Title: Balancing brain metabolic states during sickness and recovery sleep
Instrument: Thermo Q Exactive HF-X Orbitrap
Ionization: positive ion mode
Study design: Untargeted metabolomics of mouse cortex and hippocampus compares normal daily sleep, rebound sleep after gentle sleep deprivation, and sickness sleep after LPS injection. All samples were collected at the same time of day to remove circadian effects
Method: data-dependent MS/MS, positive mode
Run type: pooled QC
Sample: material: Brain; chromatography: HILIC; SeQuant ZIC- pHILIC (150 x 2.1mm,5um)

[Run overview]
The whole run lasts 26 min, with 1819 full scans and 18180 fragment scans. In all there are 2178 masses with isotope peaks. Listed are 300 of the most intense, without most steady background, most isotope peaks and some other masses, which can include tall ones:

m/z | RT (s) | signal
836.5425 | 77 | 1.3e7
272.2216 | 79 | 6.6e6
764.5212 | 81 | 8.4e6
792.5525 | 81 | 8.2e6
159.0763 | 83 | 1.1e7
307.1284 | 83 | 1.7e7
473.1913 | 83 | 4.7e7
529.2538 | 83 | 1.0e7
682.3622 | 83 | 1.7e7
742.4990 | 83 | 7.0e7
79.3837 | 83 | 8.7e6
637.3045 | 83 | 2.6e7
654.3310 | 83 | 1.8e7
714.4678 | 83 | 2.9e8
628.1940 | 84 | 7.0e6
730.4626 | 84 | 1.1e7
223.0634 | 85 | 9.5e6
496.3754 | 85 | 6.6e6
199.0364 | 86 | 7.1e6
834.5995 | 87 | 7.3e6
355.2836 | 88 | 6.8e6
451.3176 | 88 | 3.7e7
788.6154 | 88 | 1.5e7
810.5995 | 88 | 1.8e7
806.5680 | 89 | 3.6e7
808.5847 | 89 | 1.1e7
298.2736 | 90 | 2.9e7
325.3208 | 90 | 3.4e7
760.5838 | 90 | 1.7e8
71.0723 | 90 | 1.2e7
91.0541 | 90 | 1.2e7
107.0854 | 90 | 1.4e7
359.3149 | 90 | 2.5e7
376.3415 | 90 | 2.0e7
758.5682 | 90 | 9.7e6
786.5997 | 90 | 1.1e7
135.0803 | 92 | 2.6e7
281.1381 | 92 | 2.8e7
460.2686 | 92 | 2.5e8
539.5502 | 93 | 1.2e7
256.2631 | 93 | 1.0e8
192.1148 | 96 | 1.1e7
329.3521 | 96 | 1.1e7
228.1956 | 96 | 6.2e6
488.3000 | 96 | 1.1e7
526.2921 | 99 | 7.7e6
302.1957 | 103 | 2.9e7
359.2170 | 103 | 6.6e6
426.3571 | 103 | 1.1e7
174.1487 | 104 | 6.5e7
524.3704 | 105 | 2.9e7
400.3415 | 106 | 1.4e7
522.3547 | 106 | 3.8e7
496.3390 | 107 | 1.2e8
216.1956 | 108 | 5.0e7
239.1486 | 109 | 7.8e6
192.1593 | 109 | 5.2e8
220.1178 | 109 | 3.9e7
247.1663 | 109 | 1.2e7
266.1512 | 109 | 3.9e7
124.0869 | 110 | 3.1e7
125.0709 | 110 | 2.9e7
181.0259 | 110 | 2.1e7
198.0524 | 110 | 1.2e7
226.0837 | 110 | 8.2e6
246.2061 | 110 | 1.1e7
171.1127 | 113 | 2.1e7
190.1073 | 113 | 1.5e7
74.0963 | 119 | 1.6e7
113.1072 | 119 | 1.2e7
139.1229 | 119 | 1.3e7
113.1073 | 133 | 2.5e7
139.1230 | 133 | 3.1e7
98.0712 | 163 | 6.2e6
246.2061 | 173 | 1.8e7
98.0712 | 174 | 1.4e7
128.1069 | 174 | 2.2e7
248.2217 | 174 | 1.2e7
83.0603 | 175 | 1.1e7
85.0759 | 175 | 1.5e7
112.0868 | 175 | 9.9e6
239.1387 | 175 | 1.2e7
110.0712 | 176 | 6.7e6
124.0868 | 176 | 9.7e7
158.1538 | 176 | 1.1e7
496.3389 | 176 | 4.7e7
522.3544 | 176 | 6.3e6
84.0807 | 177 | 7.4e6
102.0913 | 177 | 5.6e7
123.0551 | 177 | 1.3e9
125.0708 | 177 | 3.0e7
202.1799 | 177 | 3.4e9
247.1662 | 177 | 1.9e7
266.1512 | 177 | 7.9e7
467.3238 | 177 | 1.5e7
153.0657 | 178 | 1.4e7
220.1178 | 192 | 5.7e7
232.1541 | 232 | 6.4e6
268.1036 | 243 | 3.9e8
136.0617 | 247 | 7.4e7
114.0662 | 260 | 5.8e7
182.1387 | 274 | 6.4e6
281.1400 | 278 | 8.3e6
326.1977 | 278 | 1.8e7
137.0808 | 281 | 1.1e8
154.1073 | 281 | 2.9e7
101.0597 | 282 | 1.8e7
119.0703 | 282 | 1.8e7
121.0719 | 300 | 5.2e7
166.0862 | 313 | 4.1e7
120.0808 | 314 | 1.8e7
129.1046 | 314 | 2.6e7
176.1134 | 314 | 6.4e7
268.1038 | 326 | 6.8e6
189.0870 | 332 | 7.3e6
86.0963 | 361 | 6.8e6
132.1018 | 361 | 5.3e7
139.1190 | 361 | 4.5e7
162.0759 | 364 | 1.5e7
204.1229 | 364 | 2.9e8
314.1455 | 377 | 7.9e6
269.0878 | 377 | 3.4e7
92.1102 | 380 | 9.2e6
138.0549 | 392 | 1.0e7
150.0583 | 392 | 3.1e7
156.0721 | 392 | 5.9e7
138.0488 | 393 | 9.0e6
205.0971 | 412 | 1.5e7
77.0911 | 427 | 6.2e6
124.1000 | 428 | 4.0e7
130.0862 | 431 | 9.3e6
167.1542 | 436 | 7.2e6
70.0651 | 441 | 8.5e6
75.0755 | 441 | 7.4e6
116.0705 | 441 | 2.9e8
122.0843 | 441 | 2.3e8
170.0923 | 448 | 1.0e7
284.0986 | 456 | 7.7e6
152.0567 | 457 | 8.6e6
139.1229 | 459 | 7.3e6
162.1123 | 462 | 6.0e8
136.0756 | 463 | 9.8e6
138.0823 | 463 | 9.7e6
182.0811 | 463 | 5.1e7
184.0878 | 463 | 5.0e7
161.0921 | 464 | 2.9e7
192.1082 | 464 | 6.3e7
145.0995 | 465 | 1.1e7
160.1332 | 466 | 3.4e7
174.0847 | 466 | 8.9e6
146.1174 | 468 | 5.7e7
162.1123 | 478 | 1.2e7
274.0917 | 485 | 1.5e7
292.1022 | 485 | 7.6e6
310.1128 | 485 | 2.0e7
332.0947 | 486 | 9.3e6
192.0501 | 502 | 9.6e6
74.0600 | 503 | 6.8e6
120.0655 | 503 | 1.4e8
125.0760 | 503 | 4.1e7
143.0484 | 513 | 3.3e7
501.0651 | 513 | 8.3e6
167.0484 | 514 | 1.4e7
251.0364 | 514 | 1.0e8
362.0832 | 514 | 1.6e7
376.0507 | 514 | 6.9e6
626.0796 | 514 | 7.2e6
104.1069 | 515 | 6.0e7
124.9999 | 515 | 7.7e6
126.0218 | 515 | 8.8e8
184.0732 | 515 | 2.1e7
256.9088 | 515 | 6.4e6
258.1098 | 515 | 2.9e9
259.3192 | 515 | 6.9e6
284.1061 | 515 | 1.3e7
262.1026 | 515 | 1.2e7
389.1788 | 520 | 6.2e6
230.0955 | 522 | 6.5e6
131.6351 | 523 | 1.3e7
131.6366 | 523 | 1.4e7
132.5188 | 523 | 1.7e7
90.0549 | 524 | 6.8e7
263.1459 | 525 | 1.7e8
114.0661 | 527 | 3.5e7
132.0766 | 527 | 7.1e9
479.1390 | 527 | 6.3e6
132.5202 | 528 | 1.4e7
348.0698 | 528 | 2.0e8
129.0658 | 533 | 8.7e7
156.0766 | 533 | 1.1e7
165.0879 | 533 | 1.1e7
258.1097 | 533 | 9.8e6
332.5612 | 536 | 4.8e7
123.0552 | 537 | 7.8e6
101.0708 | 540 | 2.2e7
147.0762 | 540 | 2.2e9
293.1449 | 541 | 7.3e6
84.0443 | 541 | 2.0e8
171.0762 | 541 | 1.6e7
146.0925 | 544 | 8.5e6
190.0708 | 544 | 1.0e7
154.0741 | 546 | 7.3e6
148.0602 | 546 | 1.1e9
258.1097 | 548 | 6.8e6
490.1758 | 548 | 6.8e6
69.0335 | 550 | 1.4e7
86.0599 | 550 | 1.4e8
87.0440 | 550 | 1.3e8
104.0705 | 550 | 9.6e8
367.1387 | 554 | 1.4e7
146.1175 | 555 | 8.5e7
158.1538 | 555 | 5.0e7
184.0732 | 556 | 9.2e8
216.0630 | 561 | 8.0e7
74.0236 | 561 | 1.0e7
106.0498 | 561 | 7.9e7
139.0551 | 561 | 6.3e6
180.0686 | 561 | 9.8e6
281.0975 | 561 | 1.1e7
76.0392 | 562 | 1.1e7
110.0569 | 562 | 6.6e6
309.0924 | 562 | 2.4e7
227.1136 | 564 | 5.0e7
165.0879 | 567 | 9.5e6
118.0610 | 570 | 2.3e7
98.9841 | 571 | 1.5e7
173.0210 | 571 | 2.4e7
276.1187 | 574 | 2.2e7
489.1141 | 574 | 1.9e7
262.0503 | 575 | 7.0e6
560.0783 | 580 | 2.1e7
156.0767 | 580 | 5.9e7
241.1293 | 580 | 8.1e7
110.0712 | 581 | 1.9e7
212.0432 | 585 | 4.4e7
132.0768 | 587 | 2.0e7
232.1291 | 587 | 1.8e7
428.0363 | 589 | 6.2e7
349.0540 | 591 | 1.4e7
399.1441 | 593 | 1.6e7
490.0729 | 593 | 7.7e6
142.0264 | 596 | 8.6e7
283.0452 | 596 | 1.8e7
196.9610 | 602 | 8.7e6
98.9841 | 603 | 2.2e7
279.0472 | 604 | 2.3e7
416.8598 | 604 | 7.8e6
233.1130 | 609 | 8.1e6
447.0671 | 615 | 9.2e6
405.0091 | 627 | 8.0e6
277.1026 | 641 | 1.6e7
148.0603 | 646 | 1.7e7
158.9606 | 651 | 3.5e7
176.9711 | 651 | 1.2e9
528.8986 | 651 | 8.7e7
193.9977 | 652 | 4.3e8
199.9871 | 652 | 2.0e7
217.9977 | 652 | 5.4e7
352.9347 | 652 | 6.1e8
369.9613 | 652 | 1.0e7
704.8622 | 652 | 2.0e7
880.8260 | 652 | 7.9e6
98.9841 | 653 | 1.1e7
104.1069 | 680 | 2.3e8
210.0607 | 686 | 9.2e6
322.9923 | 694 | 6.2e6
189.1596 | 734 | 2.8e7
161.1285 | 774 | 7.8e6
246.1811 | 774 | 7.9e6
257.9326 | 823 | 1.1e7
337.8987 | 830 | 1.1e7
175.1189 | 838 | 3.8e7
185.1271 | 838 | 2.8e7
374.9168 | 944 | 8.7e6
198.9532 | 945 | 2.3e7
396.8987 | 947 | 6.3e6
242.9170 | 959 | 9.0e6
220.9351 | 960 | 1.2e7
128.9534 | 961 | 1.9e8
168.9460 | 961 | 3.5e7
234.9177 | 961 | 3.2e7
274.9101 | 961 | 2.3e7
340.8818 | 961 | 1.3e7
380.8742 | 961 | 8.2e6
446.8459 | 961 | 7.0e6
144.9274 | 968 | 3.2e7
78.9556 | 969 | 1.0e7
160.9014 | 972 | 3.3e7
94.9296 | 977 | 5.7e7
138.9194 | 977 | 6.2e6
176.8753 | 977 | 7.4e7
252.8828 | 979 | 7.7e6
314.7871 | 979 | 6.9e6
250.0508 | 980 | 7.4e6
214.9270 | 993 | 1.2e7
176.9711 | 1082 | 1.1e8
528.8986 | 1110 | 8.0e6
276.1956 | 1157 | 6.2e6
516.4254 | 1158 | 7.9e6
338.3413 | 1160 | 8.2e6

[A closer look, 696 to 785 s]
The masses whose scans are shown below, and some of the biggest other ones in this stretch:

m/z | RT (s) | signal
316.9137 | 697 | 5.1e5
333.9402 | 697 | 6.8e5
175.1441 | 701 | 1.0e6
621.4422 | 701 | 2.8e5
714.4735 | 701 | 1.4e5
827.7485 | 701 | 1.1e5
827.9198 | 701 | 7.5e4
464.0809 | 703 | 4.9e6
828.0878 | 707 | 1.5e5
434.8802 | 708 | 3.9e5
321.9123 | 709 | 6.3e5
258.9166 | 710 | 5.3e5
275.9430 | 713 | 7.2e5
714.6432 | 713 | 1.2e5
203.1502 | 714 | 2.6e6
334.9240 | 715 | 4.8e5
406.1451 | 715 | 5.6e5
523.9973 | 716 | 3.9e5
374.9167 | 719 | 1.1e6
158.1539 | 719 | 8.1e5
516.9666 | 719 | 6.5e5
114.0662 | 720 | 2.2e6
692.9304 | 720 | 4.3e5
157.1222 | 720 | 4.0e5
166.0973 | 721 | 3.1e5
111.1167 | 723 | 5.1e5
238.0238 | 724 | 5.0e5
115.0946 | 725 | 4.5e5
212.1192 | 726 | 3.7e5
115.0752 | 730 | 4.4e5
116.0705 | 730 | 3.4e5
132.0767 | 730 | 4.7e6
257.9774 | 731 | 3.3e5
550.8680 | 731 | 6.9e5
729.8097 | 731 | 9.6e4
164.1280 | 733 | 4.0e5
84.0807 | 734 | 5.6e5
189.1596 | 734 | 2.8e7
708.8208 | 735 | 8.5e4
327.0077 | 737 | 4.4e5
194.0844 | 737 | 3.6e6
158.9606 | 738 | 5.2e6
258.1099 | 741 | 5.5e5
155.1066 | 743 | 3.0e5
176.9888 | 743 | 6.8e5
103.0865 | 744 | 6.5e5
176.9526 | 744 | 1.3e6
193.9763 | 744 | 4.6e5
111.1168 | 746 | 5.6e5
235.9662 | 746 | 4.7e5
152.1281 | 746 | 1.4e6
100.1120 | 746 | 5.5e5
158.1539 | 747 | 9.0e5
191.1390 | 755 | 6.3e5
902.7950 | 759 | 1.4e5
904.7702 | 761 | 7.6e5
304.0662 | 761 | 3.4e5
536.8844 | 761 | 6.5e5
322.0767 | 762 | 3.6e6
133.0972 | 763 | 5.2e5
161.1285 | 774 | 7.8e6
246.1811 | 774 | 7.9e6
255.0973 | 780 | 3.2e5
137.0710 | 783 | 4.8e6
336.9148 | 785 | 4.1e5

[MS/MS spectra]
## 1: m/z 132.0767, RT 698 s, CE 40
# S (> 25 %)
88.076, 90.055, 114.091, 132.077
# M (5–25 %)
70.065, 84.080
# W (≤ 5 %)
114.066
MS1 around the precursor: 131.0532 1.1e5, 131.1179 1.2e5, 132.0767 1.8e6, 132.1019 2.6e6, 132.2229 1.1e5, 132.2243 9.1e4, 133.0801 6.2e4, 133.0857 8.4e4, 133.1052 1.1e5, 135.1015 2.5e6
Fragment formulas: 114.066 C4H8N3O+, 90.055 C3H8NO2+. Likely Creatine, CN(CC(=O)O)C(=N)N (C4H9N3O2, [M+H]+). The spectrum may be mixed.

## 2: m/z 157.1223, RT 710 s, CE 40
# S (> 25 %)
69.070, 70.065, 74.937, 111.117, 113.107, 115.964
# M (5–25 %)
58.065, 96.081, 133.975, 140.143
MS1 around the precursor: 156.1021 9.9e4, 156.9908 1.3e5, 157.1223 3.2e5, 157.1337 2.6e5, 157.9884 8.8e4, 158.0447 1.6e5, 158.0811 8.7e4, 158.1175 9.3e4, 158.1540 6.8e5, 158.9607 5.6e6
Low-mass fragments fit 113.107 C6H13N2+, 111.117 C8H15+, 96.081 C6H10N+, 69.070 C5H9+. Formula: undetermined. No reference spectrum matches. The spectrum may be mixed.

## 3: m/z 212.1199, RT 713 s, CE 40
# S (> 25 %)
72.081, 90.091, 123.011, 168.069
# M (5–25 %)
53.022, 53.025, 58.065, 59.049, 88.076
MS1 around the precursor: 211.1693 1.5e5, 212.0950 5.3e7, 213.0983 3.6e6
Low-mass fragments fit 72.081 C4H10N+, 58.065 C3H8N+. Formula: undetermined. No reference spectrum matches. The spectrum may be mixed.

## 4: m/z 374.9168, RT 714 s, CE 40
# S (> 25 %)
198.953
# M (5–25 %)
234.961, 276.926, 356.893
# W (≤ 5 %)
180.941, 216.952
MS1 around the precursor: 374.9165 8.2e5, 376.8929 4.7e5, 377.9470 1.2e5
Reads as inorganic or metal-containing ion.

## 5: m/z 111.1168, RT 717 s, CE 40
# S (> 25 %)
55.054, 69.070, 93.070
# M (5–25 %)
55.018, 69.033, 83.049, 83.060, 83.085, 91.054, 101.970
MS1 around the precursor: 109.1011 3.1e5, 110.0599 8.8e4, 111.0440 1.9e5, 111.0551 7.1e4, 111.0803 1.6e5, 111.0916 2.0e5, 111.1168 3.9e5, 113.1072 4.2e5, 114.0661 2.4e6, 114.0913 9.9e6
Fragment formulas: 69.070 C5H9+, 55.054 C4H7+. Composition C8H15+; not identified further.

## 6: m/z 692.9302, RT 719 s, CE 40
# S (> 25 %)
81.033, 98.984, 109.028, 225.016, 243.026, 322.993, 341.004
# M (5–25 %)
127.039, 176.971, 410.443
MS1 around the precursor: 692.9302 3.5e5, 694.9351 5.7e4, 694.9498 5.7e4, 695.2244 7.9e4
Low-mass fragments fit 127.039 C6H7O3+, 109.028 C6H5O2+, 81.033 C5H5O+. Formula: undetermined. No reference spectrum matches.

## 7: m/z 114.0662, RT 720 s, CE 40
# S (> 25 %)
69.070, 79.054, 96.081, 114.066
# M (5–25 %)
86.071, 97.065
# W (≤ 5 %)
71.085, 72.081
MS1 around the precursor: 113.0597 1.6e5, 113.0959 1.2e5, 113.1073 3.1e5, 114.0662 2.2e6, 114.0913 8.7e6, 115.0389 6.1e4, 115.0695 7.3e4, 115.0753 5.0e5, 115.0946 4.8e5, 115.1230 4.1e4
Composition C4H8N3O+; not identified further. Another ion of the same compound would help confirm this. The spectrum may be mixed.

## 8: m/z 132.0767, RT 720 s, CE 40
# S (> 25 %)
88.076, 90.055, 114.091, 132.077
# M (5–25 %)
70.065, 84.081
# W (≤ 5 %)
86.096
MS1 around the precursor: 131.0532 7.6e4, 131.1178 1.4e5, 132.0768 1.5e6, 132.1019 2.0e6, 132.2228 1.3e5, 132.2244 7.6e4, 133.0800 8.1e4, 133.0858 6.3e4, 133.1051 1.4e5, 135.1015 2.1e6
Likely Creatine, CN(CC(=O)O)C(=N)N (C4H9N3O2, [M+H]+). The spectrum may be mixed.

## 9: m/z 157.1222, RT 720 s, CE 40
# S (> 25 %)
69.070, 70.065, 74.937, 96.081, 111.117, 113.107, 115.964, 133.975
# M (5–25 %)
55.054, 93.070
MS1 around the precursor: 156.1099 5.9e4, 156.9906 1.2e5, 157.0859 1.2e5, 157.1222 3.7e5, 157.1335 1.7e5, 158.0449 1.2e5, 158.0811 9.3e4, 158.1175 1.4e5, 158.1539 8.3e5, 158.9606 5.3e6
Losses from the precursor: CH2O2 to 111.117. Low-mass fragments fit 113.107 C6H13N2+, 111.117 C8H15+, 96.081 C6H10N+, 69.070 C5H9+, 55.054 C4H7+. Formula: undetermined. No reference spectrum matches. The spectrum may be mixed.

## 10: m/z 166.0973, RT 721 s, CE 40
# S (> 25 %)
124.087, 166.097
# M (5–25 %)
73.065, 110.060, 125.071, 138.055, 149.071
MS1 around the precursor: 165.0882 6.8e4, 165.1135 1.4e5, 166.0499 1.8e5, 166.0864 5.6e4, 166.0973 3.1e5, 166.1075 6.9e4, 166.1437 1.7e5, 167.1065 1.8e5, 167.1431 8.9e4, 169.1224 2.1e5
Losses from the precursor: C2H2O to 124.087. Fragments: 124.087 C6H10N3+, 73.065 C4H9O+. C8H12N3O+; most likely C8H11N3O as [M+H]+. No structure assigned. The spectrum may be mixed.
Ranked candidates for C8H11N3O [M+H]+: CC(=O)Nc1nc(N)ccc1C (in silico), p=0.05 | CC(=O)Nc1cc(C)cc(N)n1 (in silico), p=0.04 | CC(=O)Nc1ccc(C)c(N)n1 (in silico), p=0.04 | not listed, p=0.87

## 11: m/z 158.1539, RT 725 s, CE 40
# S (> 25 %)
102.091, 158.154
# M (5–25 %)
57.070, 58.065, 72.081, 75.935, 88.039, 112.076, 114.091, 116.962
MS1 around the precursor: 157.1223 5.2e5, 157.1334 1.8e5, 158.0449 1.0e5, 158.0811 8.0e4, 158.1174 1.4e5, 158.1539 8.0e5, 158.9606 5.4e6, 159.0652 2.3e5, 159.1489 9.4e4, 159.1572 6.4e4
Composition C9H20NO+; not identified further.

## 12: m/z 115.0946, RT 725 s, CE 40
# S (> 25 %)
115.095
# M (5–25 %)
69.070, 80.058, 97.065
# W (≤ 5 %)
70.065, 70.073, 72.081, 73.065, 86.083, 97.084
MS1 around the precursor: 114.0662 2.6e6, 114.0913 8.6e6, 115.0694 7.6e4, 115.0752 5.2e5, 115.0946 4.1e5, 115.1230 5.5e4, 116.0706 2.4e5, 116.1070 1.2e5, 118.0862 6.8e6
C6H12NO+; most likely C6H11NO as [M+H]+. No structure assigned. What was isolated is the M+1 isotope of that ion. The spectrum may be mixed.

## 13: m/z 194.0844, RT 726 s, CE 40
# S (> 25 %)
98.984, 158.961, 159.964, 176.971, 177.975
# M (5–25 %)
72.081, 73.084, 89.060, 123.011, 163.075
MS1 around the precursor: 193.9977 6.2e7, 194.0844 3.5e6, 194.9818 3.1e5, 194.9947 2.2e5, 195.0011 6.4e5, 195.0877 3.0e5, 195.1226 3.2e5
Composition C7H16NO3S+; not identified further. Another ion of the same compound would help confirm this. Some main peaks are unassigned, so the spectrum may be mixed. The spectrum may be mixed.

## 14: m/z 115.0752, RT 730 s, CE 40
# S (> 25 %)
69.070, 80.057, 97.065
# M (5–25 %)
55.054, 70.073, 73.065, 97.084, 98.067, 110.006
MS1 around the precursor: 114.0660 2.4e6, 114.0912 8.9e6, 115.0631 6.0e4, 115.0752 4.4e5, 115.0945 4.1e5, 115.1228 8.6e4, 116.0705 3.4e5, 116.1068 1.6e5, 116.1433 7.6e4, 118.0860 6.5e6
Assigned product ions: 97.065 C6H9O+, 73.065 C4H9O+, 69.070 C5H9+, 55.054 C4H7+. C6H11O2+; most likely C6H10O2 as [M+H]+. No structure assigned. Class: Lactones.
Ranked candidates for C6H10O2 [M+H]+: Caprolactone, O=C1CCCCCO1, p=0.26 | Hexane-2,5-dione, CC(=O)CCC(C)=O, p=0.04 | Gamma-Caprolactone, CCC1CCC(=O)O1, p=0.04 | 3,4-hexanedione, CCC(=O)C(=O)CC, p=0.04 | not listed, p=0.62

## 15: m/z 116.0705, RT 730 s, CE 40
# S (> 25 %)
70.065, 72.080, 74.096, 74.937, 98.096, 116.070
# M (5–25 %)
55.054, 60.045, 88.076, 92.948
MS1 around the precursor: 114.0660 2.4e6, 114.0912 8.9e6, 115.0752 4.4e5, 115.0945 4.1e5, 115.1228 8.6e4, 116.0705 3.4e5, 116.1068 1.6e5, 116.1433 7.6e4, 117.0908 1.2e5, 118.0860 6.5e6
Losses from the precursor: CO to 88.076, CO2 to 72.080, CH2O2 to 70.065. Best ion formula, uncertain: C5H10NO2+. Possibly formed in the source.

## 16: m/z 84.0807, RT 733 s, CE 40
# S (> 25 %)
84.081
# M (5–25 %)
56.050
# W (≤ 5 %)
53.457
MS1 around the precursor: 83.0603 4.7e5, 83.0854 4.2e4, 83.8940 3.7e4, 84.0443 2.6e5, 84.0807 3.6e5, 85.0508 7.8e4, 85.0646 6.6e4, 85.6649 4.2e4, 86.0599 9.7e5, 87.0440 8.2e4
Losses from the precursor: C2H4 to 56.050. Composition C5H10N+; not identified further. Possibly formed in the source.

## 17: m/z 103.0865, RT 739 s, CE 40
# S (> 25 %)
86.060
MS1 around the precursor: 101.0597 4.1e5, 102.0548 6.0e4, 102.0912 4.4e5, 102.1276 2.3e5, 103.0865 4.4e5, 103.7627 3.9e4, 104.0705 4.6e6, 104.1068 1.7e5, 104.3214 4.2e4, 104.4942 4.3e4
Losses from the precursor: NH3 to 86.060. Composition C4H11N2O+; not identified further. Another ion of the same compound would help confirm this.

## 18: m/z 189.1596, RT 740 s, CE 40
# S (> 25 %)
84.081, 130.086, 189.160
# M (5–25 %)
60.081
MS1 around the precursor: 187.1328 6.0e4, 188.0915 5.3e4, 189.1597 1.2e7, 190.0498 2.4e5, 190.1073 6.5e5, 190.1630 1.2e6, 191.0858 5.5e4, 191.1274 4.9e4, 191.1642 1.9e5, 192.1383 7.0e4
Peaks explained: 130.086 C6H12NO2+, 84.081 C5H10N+, 60.081 C3H10N+. Composition C9H21N2O2+; not identified further. Class: Carboxylic acids and derivatives.

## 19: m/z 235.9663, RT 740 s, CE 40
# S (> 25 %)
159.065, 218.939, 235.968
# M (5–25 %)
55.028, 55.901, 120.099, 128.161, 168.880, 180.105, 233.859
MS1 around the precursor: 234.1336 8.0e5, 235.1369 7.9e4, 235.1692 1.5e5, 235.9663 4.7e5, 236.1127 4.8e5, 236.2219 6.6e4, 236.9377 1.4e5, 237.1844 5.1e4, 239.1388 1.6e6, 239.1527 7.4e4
Losses from the precursor: NH3 to 218.939. Formula: undetermined. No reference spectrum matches. The spectrum may be mixed.

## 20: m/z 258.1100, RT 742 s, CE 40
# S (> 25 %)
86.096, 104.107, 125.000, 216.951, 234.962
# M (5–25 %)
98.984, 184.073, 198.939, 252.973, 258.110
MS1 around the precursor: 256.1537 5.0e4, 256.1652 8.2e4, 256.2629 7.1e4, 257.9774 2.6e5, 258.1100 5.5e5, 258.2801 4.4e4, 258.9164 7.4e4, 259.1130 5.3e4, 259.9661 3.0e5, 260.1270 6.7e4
Fragment formulas: 125.000 C2H6O4P+, 104.107 C5H14NO+. Composition C8H21NO6P+; not identified further. Class: Glycerophospholipids.

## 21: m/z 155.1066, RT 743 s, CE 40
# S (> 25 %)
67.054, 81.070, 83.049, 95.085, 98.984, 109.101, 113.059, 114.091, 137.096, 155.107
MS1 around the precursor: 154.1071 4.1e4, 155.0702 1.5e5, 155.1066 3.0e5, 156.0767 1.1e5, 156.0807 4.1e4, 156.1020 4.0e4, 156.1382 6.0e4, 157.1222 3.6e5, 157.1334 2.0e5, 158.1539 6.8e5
Losses from the precursor: H2O to 137.096, C3H6 to 113.059, CH2O2 to 109.101, C2H4O2 to 95.085. Fragment formulas: 109.101 C8H13+, 83.049 C5H7O+. C9H15O2+; most likely C9H14O2 as [M+H]+. No structure assigned.

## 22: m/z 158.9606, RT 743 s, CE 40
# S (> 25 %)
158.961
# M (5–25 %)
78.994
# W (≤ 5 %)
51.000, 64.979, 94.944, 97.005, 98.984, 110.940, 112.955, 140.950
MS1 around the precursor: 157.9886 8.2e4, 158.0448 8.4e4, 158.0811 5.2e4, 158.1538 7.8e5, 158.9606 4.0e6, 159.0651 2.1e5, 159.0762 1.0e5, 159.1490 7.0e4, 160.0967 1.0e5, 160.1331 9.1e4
Peaks explained: 140.950 CH3O4P2+, 112.955 H3O3P2+, 110.940 HO3P2+. Composition CH5O5P2+; not identified further. Class: Organic phosphonic acids and derivatives.

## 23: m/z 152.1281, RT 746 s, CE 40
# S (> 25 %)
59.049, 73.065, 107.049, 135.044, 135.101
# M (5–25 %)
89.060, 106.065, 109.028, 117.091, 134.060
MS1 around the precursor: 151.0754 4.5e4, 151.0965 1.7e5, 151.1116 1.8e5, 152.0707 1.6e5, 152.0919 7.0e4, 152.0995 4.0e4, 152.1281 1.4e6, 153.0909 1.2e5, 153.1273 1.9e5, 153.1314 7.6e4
Losses from the precursor: NH3 to 135.101, H2O + NH3 to 117.091. Fragments: 135.101 C6H15O3+, 73.065 C4H9O+, 59.049 C3H7O+. Tentatively 2-(2-Ethoxyethoxy)ethanol, CCOCCOCCO (C6H14O3, [M+NH4]+).
Ranked candidates for C6H14O3 [M+NH4]+: 2-(2-Ethoxyethoxy)ethanol, CCOCCOCCO, p=0.67 | not listed, p=0.33

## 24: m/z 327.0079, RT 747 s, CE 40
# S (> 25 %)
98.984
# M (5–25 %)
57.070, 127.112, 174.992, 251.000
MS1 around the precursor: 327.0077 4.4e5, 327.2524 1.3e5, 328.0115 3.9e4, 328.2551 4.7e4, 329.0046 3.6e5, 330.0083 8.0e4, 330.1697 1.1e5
Best ion formula, uncertain: C9H19Cl3O4P+. Class: Organic phosphoric acids and derivatives.

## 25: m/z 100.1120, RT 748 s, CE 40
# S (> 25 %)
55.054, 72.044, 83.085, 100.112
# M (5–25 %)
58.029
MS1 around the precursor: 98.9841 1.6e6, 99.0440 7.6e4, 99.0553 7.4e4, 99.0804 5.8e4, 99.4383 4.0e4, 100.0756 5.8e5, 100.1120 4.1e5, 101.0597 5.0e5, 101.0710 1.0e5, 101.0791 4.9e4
Assigned product ions: 83.085 C6H11+, 55.054 C4H7+. Composition C6H14N+; not identified further. Class: Organonitrogen compounds.

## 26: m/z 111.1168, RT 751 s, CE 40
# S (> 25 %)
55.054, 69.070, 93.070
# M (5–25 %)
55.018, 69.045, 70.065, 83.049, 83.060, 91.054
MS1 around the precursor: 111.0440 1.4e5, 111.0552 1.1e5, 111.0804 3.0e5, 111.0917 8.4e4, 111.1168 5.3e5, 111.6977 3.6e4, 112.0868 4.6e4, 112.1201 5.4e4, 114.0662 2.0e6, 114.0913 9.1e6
Losses from the precursor: C3H6 to 69.070, C4H8 to 55.054. Low-mass fragments fit 69.070 C5H9+, 55.054 C4H7+. Formula: undetermined. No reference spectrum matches. The spectrum may be mixed.

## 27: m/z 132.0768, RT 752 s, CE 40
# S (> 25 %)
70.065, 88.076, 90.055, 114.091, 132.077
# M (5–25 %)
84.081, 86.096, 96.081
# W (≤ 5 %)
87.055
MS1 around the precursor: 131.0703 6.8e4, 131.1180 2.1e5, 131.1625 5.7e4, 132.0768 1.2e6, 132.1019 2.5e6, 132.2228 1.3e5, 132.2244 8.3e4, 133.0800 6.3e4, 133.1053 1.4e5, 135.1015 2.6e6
Assigned ions: 90.055 C3H8NO2+, 87.055 C3H7N2O+. Likely Creatine, CN(CC(=O)O)C(=N)N (C4H9N3O2, [M+H]+). The spectrum may be mixed.

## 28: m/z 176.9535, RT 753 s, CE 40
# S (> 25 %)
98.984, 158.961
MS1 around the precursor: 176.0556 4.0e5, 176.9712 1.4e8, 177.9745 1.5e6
Reads as inorganic or metal-containing ion. The spectrum may be mixed.

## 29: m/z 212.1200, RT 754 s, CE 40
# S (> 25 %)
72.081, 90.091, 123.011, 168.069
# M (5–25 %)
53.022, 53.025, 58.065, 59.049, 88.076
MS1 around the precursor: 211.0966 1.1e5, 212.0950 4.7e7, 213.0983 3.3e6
Low-mass fragments fit 72.081 C4H10N+, 58.065 C3H8N+. Formula: undetermined. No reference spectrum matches. The spectrum may be mixed.

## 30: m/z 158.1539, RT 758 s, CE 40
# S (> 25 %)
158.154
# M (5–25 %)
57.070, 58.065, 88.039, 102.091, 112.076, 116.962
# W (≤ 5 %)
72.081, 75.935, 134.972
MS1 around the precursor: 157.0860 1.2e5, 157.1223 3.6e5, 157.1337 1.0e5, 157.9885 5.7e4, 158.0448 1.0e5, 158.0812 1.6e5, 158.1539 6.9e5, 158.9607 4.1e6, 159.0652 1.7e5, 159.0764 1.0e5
Fragments: 102.091 C5H12NO+, 58.065 C3H8N+, 57.070 C4H9+. Composition C9H20NO+; not identified further.

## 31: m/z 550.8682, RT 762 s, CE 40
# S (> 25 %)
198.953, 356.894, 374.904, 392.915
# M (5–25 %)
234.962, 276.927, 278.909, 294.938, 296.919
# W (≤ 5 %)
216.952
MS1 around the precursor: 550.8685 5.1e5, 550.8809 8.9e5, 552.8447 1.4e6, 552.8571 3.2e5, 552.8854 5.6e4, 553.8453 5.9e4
Reads as inorganic or metal-containing ion. The spectrum may be mixed.

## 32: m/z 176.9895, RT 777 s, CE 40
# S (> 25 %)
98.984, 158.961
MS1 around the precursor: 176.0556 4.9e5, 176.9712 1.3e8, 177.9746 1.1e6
Reads as inorganic or metal-containing ion. The spectrum may be mixed.

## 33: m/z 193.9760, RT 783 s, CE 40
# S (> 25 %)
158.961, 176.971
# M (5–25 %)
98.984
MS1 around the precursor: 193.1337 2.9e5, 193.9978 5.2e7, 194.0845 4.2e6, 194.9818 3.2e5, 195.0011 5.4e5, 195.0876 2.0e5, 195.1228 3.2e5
Reads as inorganic or metal-containing ion. The spectrum may be mixed.

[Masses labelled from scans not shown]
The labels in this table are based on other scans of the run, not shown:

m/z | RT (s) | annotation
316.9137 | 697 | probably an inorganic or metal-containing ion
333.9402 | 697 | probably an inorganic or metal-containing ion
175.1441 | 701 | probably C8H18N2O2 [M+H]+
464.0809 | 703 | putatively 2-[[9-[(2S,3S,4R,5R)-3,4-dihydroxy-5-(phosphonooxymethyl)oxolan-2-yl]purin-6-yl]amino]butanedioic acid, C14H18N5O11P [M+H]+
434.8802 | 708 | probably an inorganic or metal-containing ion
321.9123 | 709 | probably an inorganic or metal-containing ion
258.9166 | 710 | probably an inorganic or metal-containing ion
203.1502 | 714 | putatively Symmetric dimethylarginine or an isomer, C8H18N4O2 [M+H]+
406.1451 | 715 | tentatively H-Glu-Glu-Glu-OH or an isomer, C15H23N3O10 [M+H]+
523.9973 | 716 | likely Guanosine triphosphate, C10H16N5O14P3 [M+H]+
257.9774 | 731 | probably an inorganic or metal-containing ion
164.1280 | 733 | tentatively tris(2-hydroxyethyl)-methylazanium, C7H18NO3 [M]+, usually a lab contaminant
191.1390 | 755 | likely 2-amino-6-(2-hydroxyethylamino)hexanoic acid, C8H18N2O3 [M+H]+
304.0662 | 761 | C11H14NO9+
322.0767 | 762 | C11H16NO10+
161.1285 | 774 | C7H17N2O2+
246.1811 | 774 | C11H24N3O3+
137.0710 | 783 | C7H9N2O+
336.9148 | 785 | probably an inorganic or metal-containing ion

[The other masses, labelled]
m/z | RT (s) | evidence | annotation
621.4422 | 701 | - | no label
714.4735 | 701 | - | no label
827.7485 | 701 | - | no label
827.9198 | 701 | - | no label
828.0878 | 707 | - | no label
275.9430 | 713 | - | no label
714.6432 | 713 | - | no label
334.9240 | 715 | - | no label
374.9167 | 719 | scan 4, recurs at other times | probably an inorganic or metal-containing ion (perhaps background, or a peak's tail)
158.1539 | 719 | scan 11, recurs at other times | C9H20NO+ (perhaps background, or a peak's tail)
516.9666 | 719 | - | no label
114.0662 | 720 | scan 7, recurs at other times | probably C4H8N3O+ (the spectrum may be mixed) (perhaps background, or a peak's tail)
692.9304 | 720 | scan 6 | no label
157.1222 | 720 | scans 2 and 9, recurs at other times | no label (perhaps background, or a peak's tail)
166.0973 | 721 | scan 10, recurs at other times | probably C8H11N3O [M+H]+ (the spectrum may be mixed) (perhaps background, or a peak's tail)
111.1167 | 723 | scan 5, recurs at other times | C8H15+ (perhaps background, or a peak's tail)
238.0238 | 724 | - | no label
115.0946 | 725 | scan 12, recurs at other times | perhaps an isotope peak of C6H12NO+ (perhaps background, or a peak's tail)
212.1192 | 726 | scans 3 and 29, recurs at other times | no label (perhaps background, or a peak's tail)
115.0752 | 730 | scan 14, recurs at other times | probably C6H10O2 [M+H]+ (perhaps background, or a peak's tail)
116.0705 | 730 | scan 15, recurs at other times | tentatively C5H10NO2+ (perhaps background, or a peak's tail)
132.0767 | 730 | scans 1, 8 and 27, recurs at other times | likely Creatine, C4H9N3O2 [M+H]+ (the spectrum may be mixed) (perhaps background, or a peak's tail)
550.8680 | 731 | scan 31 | probably an inorganic or metal-containing ion
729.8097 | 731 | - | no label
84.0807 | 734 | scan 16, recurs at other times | probably C5H10N+ (perhaps background, or a peak's tail)
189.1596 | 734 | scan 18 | C9H21N2O2+
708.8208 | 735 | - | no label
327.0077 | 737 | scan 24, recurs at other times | tentatively C9H19Cl3O4P+ (perhaps background, or a peak's tail)
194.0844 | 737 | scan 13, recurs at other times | probably C7H16NO3S+ (the spectrum may be mixed) (perhaps background, or a peak's tail)
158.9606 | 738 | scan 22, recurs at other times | CH5O5P2+ (perhaps background, or a peak's tail)
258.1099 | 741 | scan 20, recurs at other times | C8H21NO6P+ (perhaps background, or a peak's tail)
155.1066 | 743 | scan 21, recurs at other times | probably C9H14O2 [M+H]+ (perhaps background, or a peak's tail)
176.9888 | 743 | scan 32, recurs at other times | probably an inorganic or metal-containing ion (perhaps background, or a peak's tail)
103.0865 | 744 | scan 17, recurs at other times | probably C4H11N2O+ (perhaps background, or a peak's tail)
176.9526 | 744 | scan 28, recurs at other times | probably an inorganic or metal-containing ion (perhaps background, or a peak's tail)
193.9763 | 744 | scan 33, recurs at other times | probably an inorganic or metal-containing ion (perhaps background, or a peak's tail)
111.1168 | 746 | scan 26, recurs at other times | no label (perhaps background, or a peak's tail)
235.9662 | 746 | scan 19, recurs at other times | no label (perhaps background, or a peak's tail)
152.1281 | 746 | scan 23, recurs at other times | tentatively 2-(2-Ethoxyethoxy)ethanol, C6H14O3 [M+NH4]+, usually a lab contaminant (perhaps background, or a peak's tail)
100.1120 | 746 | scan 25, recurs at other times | C6H14N+ (perhaps background, or a peak's tail)
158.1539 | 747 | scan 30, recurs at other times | C9H20NO+ (perhaps background, or a peak's tail)
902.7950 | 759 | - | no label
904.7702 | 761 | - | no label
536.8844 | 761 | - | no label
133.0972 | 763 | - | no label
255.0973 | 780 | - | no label